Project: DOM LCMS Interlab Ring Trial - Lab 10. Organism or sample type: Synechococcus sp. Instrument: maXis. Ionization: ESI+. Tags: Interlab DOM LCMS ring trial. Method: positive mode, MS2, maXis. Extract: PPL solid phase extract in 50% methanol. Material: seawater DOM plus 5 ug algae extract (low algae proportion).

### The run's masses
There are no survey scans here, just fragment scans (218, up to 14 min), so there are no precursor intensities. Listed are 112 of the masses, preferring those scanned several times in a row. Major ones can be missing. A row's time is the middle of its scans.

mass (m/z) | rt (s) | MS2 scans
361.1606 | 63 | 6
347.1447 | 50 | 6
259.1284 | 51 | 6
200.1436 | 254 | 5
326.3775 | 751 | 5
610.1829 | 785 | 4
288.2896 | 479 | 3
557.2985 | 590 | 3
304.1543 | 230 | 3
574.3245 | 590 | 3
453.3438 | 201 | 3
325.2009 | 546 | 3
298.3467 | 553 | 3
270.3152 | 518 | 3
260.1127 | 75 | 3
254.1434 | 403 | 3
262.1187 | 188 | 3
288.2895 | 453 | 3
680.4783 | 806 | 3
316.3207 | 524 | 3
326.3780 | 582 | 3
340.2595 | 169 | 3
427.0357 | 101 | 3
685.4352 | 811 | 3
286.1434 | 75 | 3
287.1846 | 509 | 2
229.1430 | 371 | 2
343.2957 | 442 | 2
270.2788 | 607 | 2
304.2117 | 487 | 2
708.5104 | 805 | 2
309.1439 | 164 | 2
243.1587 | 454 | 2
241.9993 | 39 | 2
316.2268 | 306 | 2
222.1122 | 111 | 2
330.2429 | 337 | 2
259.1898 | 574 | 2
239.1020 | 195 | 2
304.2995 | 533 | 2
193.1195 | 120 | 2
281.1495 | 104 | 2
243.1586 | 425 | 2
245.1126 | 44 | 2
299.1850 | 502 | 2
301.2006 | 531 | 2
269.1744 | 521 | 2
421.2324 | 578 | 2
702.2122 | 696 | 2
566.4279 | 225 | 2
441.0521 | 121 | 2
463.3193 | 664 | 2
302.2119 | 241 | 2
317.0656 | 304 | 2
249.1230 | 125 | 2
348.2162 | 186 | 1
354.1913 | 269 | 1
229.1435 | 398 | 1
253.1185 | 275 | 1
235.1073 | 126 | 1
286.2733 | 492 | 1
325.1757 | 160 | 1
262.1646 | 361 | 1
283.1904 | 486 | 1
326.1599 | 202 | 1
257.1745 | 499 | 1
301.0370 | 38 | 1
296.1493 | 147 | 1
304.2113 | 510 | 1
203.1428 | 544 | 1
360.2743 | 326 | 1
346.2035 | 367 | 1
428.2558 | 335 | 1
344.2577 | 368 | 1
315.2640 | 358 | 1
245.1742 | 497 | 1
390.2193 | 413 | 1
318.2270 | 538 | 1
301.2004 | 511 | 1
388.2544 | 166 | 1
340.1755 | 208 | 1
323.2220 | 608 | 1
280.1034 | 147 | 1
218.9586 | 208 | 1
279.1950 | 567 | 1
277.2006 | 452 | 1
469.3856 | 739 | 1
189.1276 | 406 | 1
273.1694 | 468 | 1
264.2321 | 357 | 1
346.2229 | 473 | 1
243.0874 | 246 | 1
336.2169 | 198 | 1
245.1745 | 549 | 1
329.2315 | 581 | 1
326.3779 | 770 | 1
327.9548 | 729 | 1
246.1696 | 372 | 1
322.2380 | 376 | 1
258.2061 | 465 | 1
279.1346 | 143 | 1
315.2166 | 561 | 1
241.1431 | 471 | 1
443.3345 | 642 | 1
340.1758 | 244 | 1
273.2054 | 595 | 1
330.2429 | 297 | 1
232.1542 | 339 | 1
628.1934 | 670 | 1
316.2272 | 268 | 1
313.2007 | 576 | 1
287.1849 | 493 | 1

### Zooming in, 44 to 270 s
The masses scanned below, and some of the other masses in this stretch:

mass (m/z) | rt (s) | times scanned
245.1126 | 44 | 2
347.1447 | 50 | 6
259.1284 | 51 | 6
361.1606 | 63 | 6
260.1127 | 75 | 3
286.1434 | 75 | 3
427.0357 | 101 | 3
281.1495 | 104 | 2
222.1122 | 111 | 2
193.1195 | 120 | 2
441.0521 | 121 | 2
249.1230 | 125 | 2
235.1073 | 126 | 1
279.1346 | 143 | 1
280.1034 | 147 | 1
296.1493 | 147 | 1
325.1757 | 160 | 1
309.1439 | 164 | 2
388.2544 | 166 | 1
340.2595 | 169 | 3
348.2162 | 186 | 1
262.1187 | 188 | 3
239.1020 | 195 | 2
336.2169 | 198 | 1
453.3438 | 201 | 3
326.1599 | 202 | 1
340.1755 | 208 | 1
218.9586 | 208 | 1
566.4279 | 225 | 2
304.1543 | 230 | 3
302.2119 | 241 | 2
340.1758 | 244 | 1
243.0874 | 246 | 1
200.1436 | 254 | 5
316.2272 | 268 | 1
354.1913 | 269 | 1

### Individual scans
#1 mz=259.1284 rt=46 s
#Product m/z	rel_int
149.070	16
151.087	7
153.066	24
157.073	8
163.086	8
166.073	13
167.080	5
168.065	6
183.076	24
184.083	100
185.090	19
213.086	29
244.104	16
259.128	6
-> Likely formula C11H18N2O5 ([M+H]+, ion C11H19N2O5+).
Assigned peaks:
  149.070 C8H9N2O+
  153.066 C7H9N2O2+
  163.086 C9H11N2O+
  166.073 C8H10N2O2+•
  167.080 C8H11N2O2+ (C3H8O3 lost)
  168.065 C8H10NO3+ (C3H9NO2 lost)
  183.076 C8H11N2O3+ (C3H8O2 lost)
  184.083 C8H12N2O3+•
  213.086 C9H13N2O4+ (C2H6O lost)
  244.104 C10H16N2O5+•
  259.128 C11H19N2O5+ (precursor)

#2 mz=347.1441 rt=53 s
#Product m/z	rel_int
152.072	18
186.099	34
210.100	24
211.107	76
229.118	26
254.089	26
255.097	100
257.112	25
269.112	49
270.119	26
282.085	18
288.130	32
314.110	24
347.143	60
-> Likely formula C14H22N2O8 ([M+H]+, ion C14H23N2O8+). Likely class: Carboxylic acids and derivatives.
Assigned peaks:
  210.100 C10H14N2O3+•
  211.107 C10H15N2O3+
  229.118 C10H17N2O4+
  254.089 C11H14N2O5+•
  255.097 C11H15N2O5+ (C3H8O3 lost)
  257.112 C11H17N2O5+ (C3H6O3 lost)
  269.112 C12H17N2O5+ (C2H6O3 lost)
  270.119 C12H18N2O5+•
  282.085 C12H14N2O6+•
  288.130 C12H20N2O6+•
  314.110 C13H18N2O7+•
  347.143 C14H23N2O8+ (precursor)

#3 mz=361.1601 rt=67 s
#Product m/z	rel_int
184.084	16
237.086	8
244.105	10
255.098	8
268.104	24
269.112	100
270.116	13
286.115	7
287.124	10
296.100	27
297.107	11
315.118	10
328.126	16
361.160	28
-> Likely formula C15H24N2O8 ([M+H]+, ion C15H25N2O8+).
Assigned peaks:
  184.084 C8H12N2O3+•
  244.105 C10H16N2O5+•
  255.098 C11H15N2O5+
  268.104 C12H16N2O5+•
  269.112 C12H17N2O5+ (C3H8O3 lost)
  287.124 C12H19N2O6+ (C3H6O2 lost)
  296.100 C13H16N2O6+•
  297.107 C13H17N2O6+
  315.118 C13H19N2O7+ (C2H6O lost)
  328.126 C14H20N2O7+•
  361.160 C15H25N2O8+ (precursor)

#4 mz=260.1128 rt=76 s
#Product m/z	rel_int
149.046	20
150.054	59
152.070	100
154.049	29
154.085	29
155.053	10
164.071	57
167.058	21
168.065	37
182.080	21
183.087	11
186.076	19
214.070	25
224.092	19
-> Tentatively COC(=O)CNC1=C(OC)C(=O)CC(O)(CO)C1 or a related isomer (C11H17NO6, [M+H]+).
Assigned peaks:
  149.046 C8H7NO2+•
  150.054 C8H8NO2+
  152.070 C8H10NO2+
  154.049 C7H8NO3+
  154.085 C8H12NO2+
  167.058 C8H9NO3+•
  168.065 C8H10NO3+ (C3H8O3 lost)
  182.080 C9H12NO3+ (C2H6O3 lost)
  186.076 C8H12NO4+ (C3H6O2 lost)
  214.070 C9H12NO5+ (C2H6O lost)
  224.092 C11H14NO4+ (2 H2O lost)
Possible structures for C11H17NO6 [M+H]+ (probability):
  COC(=O)CNC1=C(OC)C(=O)CC(O)(CO)C1 0.18
  none of these 0.82

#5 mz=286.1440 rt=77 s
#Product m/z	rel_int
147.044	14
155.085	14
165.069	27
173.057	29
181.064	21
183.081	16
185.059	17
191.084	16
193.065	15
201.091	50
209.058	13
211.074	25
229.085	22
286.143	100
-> Likely formula C17H19NO3 ([M+H]+, ion C17H20NO3+).

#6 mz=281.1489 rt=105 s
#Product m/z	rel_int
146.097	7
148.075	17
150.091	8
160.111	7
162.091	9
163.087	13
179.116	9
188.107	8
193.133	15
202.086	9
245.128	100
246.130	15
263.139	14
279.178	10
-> Tentative composition C14H21N2O4+.
Assigned peaks:
  148.075 C9H10NO+
  150.091 C9H12NO+
  160.111 C11H14N+
  162.091 C10H12NO+
  163.087 C9H11N2O+
  179.116 C10H15N2O+
  188.107 C12H14NO+ (C2H7NO3 lost)
  193.133 C11H17N2O+ (C3H4O3 lost)
  202.086 C12H12NO2+
  245.128 C14H17N2O2+ (2 H2O lost)
  263.139 C14H19N2O3+ (H2O lost)

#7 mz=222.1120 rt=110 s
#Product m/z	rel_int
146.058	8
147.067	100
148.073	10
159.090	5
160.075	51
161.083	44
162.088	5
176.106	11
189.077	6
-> Likely formula C12H15NO3 ([M+H]+, ion C12H16NO3+).
Assigned peaks:
  147.067 C9H9NO+•
  160.075 C10H10NO+ (C2H6O2 lost)
  161.083 C10H11NO+•
  176.106 C11H14NO+ (CH2O2 lost)

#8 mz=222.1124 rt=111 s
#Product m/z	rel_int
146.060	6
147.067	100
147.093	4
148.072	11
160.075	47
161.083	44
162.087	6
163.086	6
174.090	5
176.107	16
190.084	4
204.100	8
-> Likely formula C12H15NO3 ([M+H]+, ion C12H16NO3+).
Assigned peaks:
  146.060 C9H8NO+ (C3H8O2 lost)
  147.067 C9H9NO+•
  160.075 C10H10NO+ (C2H6O2 lost)
  161.083 C10H11NO+•
  174.090 C11H12NO+ (CH4O2 lost)
  176.107 C11H14NO+ (CH2O2 lost)
  204.100 C12H14NO2+ (H2O lost)

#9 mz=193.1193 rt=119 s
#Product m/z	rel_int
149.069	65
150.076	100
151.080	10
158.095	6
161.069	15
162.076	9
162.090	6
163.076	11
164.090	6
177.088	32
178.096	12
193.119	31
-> Likely formula C8H12N6 ([M+H]+, ion C8H13N6+).
Assigned peaks:
  149.069 C6H7N5+•
  150.076 C6H8N5+ (C2H5N lost)
  161.069 C7H7N5+•
  162.076 C7H8N5+ (CH5N lost)
  177.088 C7H9N6+ (CH4 lost)
  178.096 C7H10N6+•
  193.119 C8H13N6+ (precursor)

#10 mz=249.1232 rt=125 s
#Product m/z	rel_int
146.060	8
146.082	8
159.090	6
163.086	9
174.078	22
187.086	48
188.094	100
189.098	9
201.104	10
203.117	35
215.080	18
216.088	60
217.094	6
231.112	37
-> Likely formula C13H16N2O3 ([M+H]+, ion C13H17N2O3+).
Assigned peaks:
  146.060 C9H8NO+
  159.090 C10H11N2+ (C3H6O3 lost)
  163.086 C9H11N2O+ (C4H6O2 lost)
  174.078 C10H10N2O+•
  187.086 C11H11N2O+ (C2H6O2 lost)
  188.094 C11H12N2O+•
  203.117 C12H15N2O+ (CH2O2 lost)
  215.080 C12H11N2O2+
  216.088 C12H12N2O2+•
  231.112 C13H15N2O2+ (H2O lost)
Possible structures for C13H16N2O3 [M+H]+ (probability):
  Cc1c(CO)c2c(n1C)C(=O)C=C(N(C)C)C2=O 0.18
  none of these 0.82

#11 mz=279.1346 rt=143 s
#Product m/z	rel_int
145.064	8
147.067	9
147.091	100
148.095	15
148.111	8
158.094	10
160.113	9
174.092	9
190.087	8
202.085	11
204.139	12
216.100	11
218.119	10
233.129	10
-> Ranked ion formulas (unconfirmed): C14H19N2O4+, score 0.76. Top candidate: [M+H]+ of C14H18N2O4. If C14H19N2O4+: assigned ions: 233.129 C13H17N2O2+, 216.100 C13H14NO2+, 202.085 C12H12NO2+, 174.092 C11H12NO+, 148.111 C10H14N+, 147.091 C9H11N2+, 145.064 C10H9O+.

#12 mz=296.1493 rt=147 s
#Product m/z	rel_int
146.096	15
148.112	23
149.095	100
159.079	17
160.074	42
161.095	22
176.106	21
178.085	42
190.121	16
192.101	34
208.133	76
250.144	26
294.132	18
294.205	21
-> Likely formula C15H21NO5 ([M+H]+, ion C15H22NO5+).
Assigned peaks:
  146.096 C10H12N+
  148.112 C10H14N+
  149.095 C10H13O+
  161.095 C11H13O+
  176.106 C11H14NO+
  178.085 C10H12NO2+
  190.121 C12H16NO+
  192.101 C11H14NO2+
  208.133 C12H18NO2+ (C3H4O3 lost)
  250.144 C14H20NO3+ (CH2O2 lost)

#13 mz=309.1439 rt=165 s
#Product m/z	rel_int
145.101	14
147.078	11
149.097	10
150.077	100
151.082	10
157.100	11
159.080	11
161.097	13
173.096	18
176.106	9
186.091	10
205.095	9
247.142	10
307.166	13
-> By mass alone: 157.100 C12H13+, 145.101 C11H13+.

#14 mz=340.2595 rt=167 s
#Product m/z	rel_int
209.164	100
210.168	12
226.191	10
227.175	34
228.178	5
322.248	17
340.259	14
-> [M+H]+ of C18H33N3O3; best candidate, uncertain: O=C1CCCCCNC(=O)CCCCCNC(=O)CCCCCN1.
Assigned peaks:
  209.164 C12H21N2O+
  226.191 C12H24N3O+
  227.175 C12H23N2O2+
  322.248 C18H32N3O2+ (H2O lost)
  340.259 C18H34N3O3+ (precursor)
Possible structures for C18H33N3O3 [M+H]+ (probability):
  O=C1CCCCCNC(=O)CCCCCNC(=O)CCCCCN1 0.63
  none of these 0.37

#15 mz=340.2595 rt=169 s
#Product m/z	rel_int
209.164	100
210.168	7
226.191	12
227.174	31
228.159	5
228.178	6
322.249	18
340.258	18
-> [M+H]+ of C18H33N3O3; best candidate, uncertain: O=C1CCCCCNC(=O)CCCCCNC(=O)CCCCCN1.
Assigned peaks:
  209.164 C12H21N2O+
  226.191 C12H24N3O+
  227.174 C12H23N2O2+
  228.159 C12H22NO3+
  322.249 C18H32N3O2+ (H2O lost)
  340.258 C18H34N3O3+ (precursor)
Possible structures for C18H33N3O3 [M+H]+ (probability):
  O=C1CCCCCNC(=O)CCCCCNC(=O)CCCCCN1 0.63
  none of these 0.37

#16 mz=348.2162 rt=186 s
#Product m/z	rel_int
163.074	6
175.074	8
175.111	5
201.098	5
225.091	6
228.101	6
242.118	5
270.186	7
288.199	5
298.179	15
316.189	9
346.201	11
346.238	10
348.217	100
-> The ion is C20H30NO4+.

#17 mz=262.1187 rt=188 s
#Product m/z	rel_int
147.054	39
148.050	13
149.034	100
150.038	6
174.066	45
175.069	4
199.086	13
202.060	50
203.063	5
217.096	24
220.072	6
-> Level 2: Imazapyr | C13H15N3O3 | [M+H]+ | c1cnc(C2=NC(C)(C(C)C)C(=O)N2)c(C(=O)O)c1.
Assigned peaks:
  147.054 C8H7N2O+
  148.050 C7H6N3O+
  149.034 C7H5N2O2+
  174.066 C9H8N3O+ (C4H8O2 lost)
  199.086 C12H11N2O+ (CH5NO2 lost)
  202.060 C10H8N3O2+ (C3H8O lost)
  217.096 C12H13N2O2+ (CH3NO lost)
  220.072 C10H10N3O3+ (C3H6 lost)

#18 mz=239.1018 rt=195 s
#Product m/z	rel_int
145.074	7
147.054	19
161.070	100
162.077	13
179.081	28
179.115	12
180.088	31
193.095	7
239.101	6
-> Likely formula C11H14N2O4 ([M+H]+, ion C11H15N2O4+).
Assigned peaks:
  147.054 C8H7N2O+ (C3H8O3 lost)
  161.070 C9H9N2O+ (C2H6O3 lost)
  179.081 C9H11N2O2+ (C2H4O2 lost)
  180.088 C9H12N2O2+•
  239.101 C11H15N2O4+ (precursor)

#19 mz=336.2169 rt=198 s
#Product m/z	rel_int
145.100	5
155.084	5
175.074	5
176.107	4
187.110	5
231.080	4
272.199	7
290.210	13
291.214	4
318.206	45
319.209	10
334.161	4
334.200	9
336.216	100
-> The ion is C19H30NO4+.
Assigned peaks:
  145.100 C11H13+
  175.074 C11H11O2+
  176.107 C11H14NO+
  187.110 C13H15O+
  272.199 C18H26NO+ (CH2O2 + H2O lost)
  290.210 C18H28NO2+ (CH2O2 lost)
  318.206 C19H28NO3+ (H2O lost)
  336.216 C19H30NO4+ (precursor)

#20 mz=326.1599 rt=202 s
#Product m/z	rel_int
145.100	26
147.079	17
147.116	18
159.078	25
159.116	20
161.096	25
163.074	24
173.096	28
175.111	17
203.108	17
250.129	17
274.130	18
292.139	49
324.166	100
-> Reads as metal adduct ion.

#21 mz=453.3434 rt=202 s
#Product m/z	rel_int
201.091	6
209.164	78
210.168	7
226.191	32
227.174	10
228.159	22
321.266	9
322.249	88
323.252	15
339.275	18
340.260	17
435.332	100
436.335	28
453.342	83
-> The ion is C24H45N4O4+.
Assigned peaks:
  201.091 C13H13O2+
  209.164 C12H21N2O+
  226.191 C12H24N3O+
  227.174 C12H23N2O2+
  228.159 C12H22NO3+
  339.275 C18H35N4O2+
  435.332 C24H43N4O3+ (H2O lost)
  453.342 C24H45N4O4+ (precursor)

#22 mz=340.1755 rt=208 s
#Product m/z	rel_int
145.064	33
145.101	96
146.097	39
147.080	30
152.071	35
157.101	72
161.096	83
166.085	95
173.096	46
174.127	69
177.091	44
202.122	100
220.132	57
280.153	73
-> Likely formula C17H25NO6 ([M+H]+, ion C17H26NO6+).
Assigned peaks:
  145.064 C10H9O+
  145.101 C11H13+
  147.080 C10H11O+
  152.071 C8H10NO2+
  157.101 C12H13+
  161.096 C11H13O+
  166.085 C9H12NO2+
  173.096 C12H13O+
  174.127 C12H16N+
  177.091 C11H13O2+
  202.122 C13H16NO+
  220.132 C13H18NO2+
  280.153 C15H22NO4+ (C2H4O2 lost)

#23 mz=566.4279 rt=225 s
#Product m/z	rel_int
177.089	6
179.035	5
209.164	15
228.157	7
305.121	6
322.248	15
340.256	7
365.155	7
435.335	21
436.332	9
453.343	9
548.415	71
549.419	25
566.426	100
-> Likely formula C30H55N5O5 ([M+H]+, ion C30H56N5O5+). This scan alone may not settle the call.
Assigned peaks:
  209.164 C12H21N2O+
  322.248 C18H32N3O2+
  435.335 C29H43N2O+
  436.332 C28H42N3O+
  453.343 C24H45N4O4+
  548.415 C30H54N5O4+ (H2O lost)
  566.426 C30H56N5O5+ (precursor)
Possible structures for C30H55N5O5 [M+H]+ (probability):
  O=C1CCCCCNC(=O)CCCCCNC(=O)CCCCCNC(=O)CCCCCNC(=O)CCCCCN1 0.32
  none of these 0.68

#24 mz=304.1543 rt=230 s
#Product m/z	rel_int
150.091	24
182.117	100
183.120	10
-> [M+H]+ of C17H21NO4, probably Cocaine, COC(=O)C1C(OC(=O)c2ccccc2)CC2CCC1N2C.
Assigned peaks:
  150.091 C9H12NO+
  182.117 C10H16NO2+ from *C1CC2CCC(C1C(=O)OC)N2C
Possible structures for C17H21NO4 [M+H]+ (probability):
  Cocaine, COC(=O)C1C(OC(=O)c2ccccc2)CC2CCC1N2C 0.80
  COC(=O)C1(OC(=O)c2ccccc2)CC2CCC(C1)N2C 0.04
  none of these 0.16

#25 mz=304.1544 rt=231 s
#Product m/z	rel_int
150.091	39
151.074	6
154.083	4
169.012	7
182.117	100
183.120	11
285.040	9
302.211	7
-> [M+H]+ of C17H21NO4; best candidate, uncertain: Cocaine, COC(=O)C1C(OC(=O)c2ccccc2)CC2CCC1N2C. This scan alone may not settle the call.
Assigned peaks:
  150.091 C9H12NO+
  151.074 C9H11O2+
  182.117 C10H16NO2+
Possible structures for C17H21NO4 [M+H]+ (probability):
  Cocaine, COC(=O)C1C(OC(=O)c2ccccc2)CC2CCC1N2C 0.54
  CCOC(=O)C1C2CCC(CC1OC(=O)c1ccccc1)N2 0.15
  none of these 0.31

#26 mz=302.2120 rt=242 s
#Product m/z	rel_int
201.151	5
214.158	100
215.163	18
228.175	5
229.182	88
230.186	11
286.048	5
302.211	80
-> Tentative composition C19H28NO2+.
Assigned peaks:
  214.158 C15H20N+ (C4H8O2 lost)
  228.175 C16H22N+ (C3H6O2 lost)
  229.182 C16H23N+•
  302.211 C19H28NO2+ (precursor)

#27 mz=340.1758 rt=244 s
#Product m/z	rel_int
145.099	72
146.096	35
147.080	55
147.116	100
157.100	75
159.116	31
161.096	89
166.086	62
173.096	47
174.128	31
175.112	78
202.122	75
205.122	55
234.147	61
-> Likely formula C17H25NO6 ([M+H]+, ion C17H26NO6+).
Assigned peaks:
  146.096 C10H12N+
  147.080 C10H11O+
  147.116 C11H15+
  157.100 C12H13+
  159.116 C12H15+
  161.096 C11H13O+
  166.086 C9H12NO2+
  173.096 C12H13O+
  175.112 C12H15O+
  202.122 C13H16NO+
  205.122 C13H17O2+
  234.147 C14H20NO2+

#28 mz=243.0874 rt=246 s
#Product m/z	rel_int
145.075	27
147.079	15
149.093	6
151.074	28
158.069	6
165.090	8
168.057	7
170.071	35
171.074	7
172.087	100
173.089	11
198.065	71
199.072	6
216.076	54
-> Tentative: lumichrome (C12H10N4O2, [M+H]+), Cc1cc2nc3nc(O)nc(O)c3nc2cc1C, or a close isomer.
Assigned peaks:
  145.075 C9H9N2+ (C3H2N2O2 lost)
  170.071 C10H8N3+ (C2H3NO2 lost)
  172.087 C10H10N3+ (C2HNO2 lost)
  198.065 C11H8N3O+ (CH3NO lost)
  216.076 C11H10N3O2+ (HCN lost)

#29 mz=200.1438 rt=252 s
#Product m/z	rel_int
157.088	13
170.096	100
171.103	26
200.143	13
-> Likely formula C14H17N ([M+H]+, ion C14H18N+).
Assigned peaks:
  157.088 C11H11N+•
  170.096 C12H12N+ (C2H6 lost)
  171.103 C12H13N+•
  200.143 C14H18N+ (precursor)

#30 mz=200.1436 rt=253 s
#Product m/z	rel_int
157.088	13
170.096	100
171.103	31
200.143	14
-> Likely formula C14H17N ([M+H]+, ion C14H18N+).
Assigned peaks:
  157.088 C11H11N+•
  170.096 C12H12N+ (C2H6 lost)
  171.103 C12H13N+•
  200.143 C14H18N+ (precursor)

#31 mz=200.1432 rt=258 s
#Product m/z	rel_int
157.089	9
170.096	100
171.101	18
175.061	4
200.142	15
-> Likely formula C14H17N ([M+H]+, ion C14H18N+). This scan alone may not settle the call.
Assigned peaks:
  170.096 C12H12N+ (C2H6 lost)
  200.142 C14H18N+ (precursor)

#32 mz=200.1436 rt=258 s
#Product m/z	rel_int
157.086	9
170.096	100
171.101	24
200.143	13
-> Likely formula C14H17N ([M+H]+, ion C14H18N+). This scan alone may not settle the call.
Assigned peaks:
  170.096 C12H12N+ (C2H6 lost)
  200.143 C14H18N+ (precursor)

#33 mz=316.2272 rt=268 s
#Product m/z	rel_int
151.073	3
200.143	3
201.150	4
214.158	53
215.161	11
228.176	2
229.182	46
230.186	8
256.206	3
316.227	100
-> The ion is C20H30NO2+.
Assigned peaks:
  200.143 C14H18N+
  214.158 C15H20N+
  229.182 C16H23N+•
  256.206 C18H26N+ (C2H4O2 lost)
  316.227 C20H30NO2+ (precursor)

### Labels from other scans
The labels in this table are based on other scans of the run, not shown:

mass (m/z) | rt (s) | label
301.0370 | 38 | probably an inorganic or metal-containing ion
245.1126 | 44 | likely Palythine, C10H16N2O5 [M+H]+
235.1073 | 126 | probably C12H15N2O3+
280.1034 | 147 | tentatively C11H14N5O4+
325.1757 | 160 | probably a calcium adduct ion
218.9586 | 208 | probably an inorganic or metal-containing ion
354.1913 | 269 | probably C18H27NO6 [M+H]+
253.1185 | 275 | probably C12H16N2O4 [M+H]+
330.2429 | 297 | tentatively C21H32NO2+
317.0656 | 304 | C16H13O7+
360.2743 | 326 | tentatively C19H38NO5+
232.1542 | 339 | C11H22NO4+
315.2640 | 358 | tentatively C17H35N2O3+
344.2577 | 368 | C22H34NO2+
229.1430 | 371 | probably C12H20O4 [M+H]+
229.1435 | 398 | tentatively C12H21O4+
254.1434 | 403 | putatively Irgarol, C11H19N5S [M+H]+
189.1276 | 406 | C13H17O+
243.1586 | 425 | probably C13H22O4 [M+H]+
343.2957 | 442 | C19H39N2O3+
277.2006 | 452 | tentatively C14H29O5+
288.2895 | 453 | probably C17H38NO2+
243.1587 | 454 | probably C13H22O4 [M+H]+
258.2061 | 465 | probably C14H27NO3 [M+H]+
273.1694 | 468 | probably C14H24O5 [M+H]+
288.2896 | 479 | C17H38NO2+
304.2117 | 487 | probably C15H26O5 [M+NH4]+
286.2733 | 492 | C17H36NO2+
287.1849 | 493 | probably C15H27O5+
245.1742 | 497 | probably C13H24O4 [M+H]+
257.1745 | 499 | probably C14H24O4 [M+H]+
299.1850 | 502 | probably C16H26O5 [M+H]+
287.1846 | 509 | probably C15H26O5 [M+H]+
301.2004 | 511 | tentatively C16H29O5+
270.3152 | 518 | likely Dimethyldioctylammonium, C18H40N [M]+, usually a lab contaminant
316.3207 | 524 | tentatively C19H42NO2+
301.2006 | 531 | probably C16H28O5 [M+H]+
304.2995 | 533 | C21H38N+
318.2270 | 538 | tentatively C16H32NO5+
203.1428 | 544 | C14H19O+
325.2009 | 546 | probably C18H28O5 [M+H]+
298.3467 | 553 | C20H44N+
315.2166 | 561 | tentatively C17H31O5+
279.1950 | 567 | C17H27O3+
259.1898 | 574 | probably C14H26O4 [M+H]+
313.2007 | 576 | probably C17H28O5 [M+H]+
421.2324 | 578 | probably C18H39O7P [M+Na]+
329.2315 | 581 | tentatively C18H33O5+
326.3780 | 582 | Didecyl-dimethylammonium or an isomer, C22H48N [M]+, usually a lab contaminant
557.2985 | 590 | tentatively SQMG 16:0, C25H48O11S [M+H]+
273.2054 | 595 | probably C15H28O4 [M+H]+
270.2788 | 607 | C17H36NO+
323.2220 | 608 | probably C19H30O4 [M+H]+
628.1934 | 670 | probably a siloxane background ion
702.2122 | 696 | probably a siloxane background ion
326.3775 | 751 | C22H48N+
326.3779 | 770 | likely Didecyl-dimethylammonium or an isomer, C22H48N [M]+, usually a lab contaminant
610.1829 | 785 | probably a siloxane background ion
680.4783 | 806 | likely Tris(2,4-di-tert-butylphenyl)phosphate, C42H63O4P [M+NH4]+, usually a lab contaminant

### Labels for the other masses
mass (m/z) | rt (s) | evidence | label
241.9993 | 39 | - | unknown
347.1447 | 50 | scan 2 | probably C14H22N2O8 [M+H]+
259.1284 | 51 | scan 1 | probably C11H18N2O5 [M+H]+
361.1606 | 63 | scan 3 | probably C15H24N2O8 [M+H]+
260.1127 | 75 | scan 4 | tentatively COC(=O)CNC1=C(OC)C(=O)CC(O)(CO)C1 or an isomer, C11H17NO6 [M+H]+
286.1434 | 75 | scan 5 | probably C17H19NO3 [M+H]+
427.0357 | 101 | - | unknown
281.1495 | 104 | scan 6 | tentatively C14H21N2O4+
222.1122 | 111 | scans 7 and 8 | probably C12H15NO3 [M+H]+
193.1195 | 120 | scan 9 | probably C8H12N6 [M+H]+
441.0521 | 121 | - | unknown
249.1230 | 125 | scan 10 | probably C13H16N2O3 [M+H]+
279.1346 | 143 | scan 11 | unknown
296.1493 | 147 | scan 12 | probably C15H21NO5 [M+H]+
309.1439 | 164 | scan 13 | unknown
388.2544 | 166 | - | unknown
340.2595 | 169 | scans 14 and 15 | tentatively O=C1CCCCCNC(=O)CCCCCNC(=O)CCCCCN1, C18H33N3O3 [M+H]+, usually a lab contaminant
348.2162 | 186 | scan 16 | probably C20H30NO4+
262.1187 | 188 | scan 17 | putatively Imazapyr, C13H15N3O3 [M+H]+
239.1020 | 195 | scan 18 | probably C11H14N2O4 [M+H]+
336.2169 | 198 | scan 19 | C19H30NO4+
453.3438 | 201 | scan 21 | C24H45N4O4+
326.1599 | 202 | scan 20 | probably a metal adduct ion
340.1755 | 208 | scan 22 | probably C17H25NO6 [M+H]+
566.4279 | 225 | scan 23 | probably C30H55N5O5 [M+H]+
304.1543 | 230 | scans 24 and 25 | likely Cocaine, C17H21NO4 [M+H]+
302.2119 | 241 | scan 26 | tentatively C19H28NO2+
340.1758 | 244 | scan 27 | probably C17H25NO6 [M+H]+
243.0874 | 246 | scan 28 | tentatively lumichrome or an isomer, C12H10N4O2 [M+H]+
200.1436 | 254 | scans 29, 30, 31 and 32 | probably C14H17N [M+H]+
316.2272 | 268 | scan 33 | C20H30NO2+
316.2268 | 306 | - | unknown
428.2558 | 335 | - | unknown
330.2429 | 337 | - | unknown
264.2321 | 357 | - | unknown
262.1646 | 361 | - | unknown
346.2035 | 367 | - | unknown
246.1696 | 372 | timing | probably [M+NH4]+ of the molecule that gives 229.1430 (C12H20O4)
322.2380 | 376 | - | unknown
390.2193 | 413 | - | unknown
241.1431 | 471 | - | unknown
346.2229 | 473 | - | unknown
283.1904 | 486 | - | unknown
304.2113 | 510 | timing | probably [M+NH4]+ of the molecule that gives 287.1846 (C15H26O5)
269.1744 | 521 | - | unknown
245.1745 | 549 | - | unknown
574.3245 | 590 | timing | probably [M+NH4]+ of the molecule that gives 557.2985 (tentatively SQMG 16:0)
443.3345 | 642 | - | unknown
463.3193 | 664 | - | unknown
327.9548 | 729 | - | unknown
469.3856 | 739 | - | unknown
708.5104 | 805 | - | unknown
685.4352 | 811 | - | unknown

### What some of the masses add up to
- At 371 s, 2 masses probably come from one molecule, C12H20O4: 229.1430 [M+H]+ and 246.1696 [M+NH4]+.
- At 509 s, 2 masses probably come from one molecule, C15H26O5: 287.1846 [M+H]+ and 304.2113 [M+NH4]+.
- At 590 s, 2 masses probably come from one molecule, tentatively SQMG 16:0 (C25H48O11S): 557.2985 [M+H]+ and 574.3245 [M+NH4]+.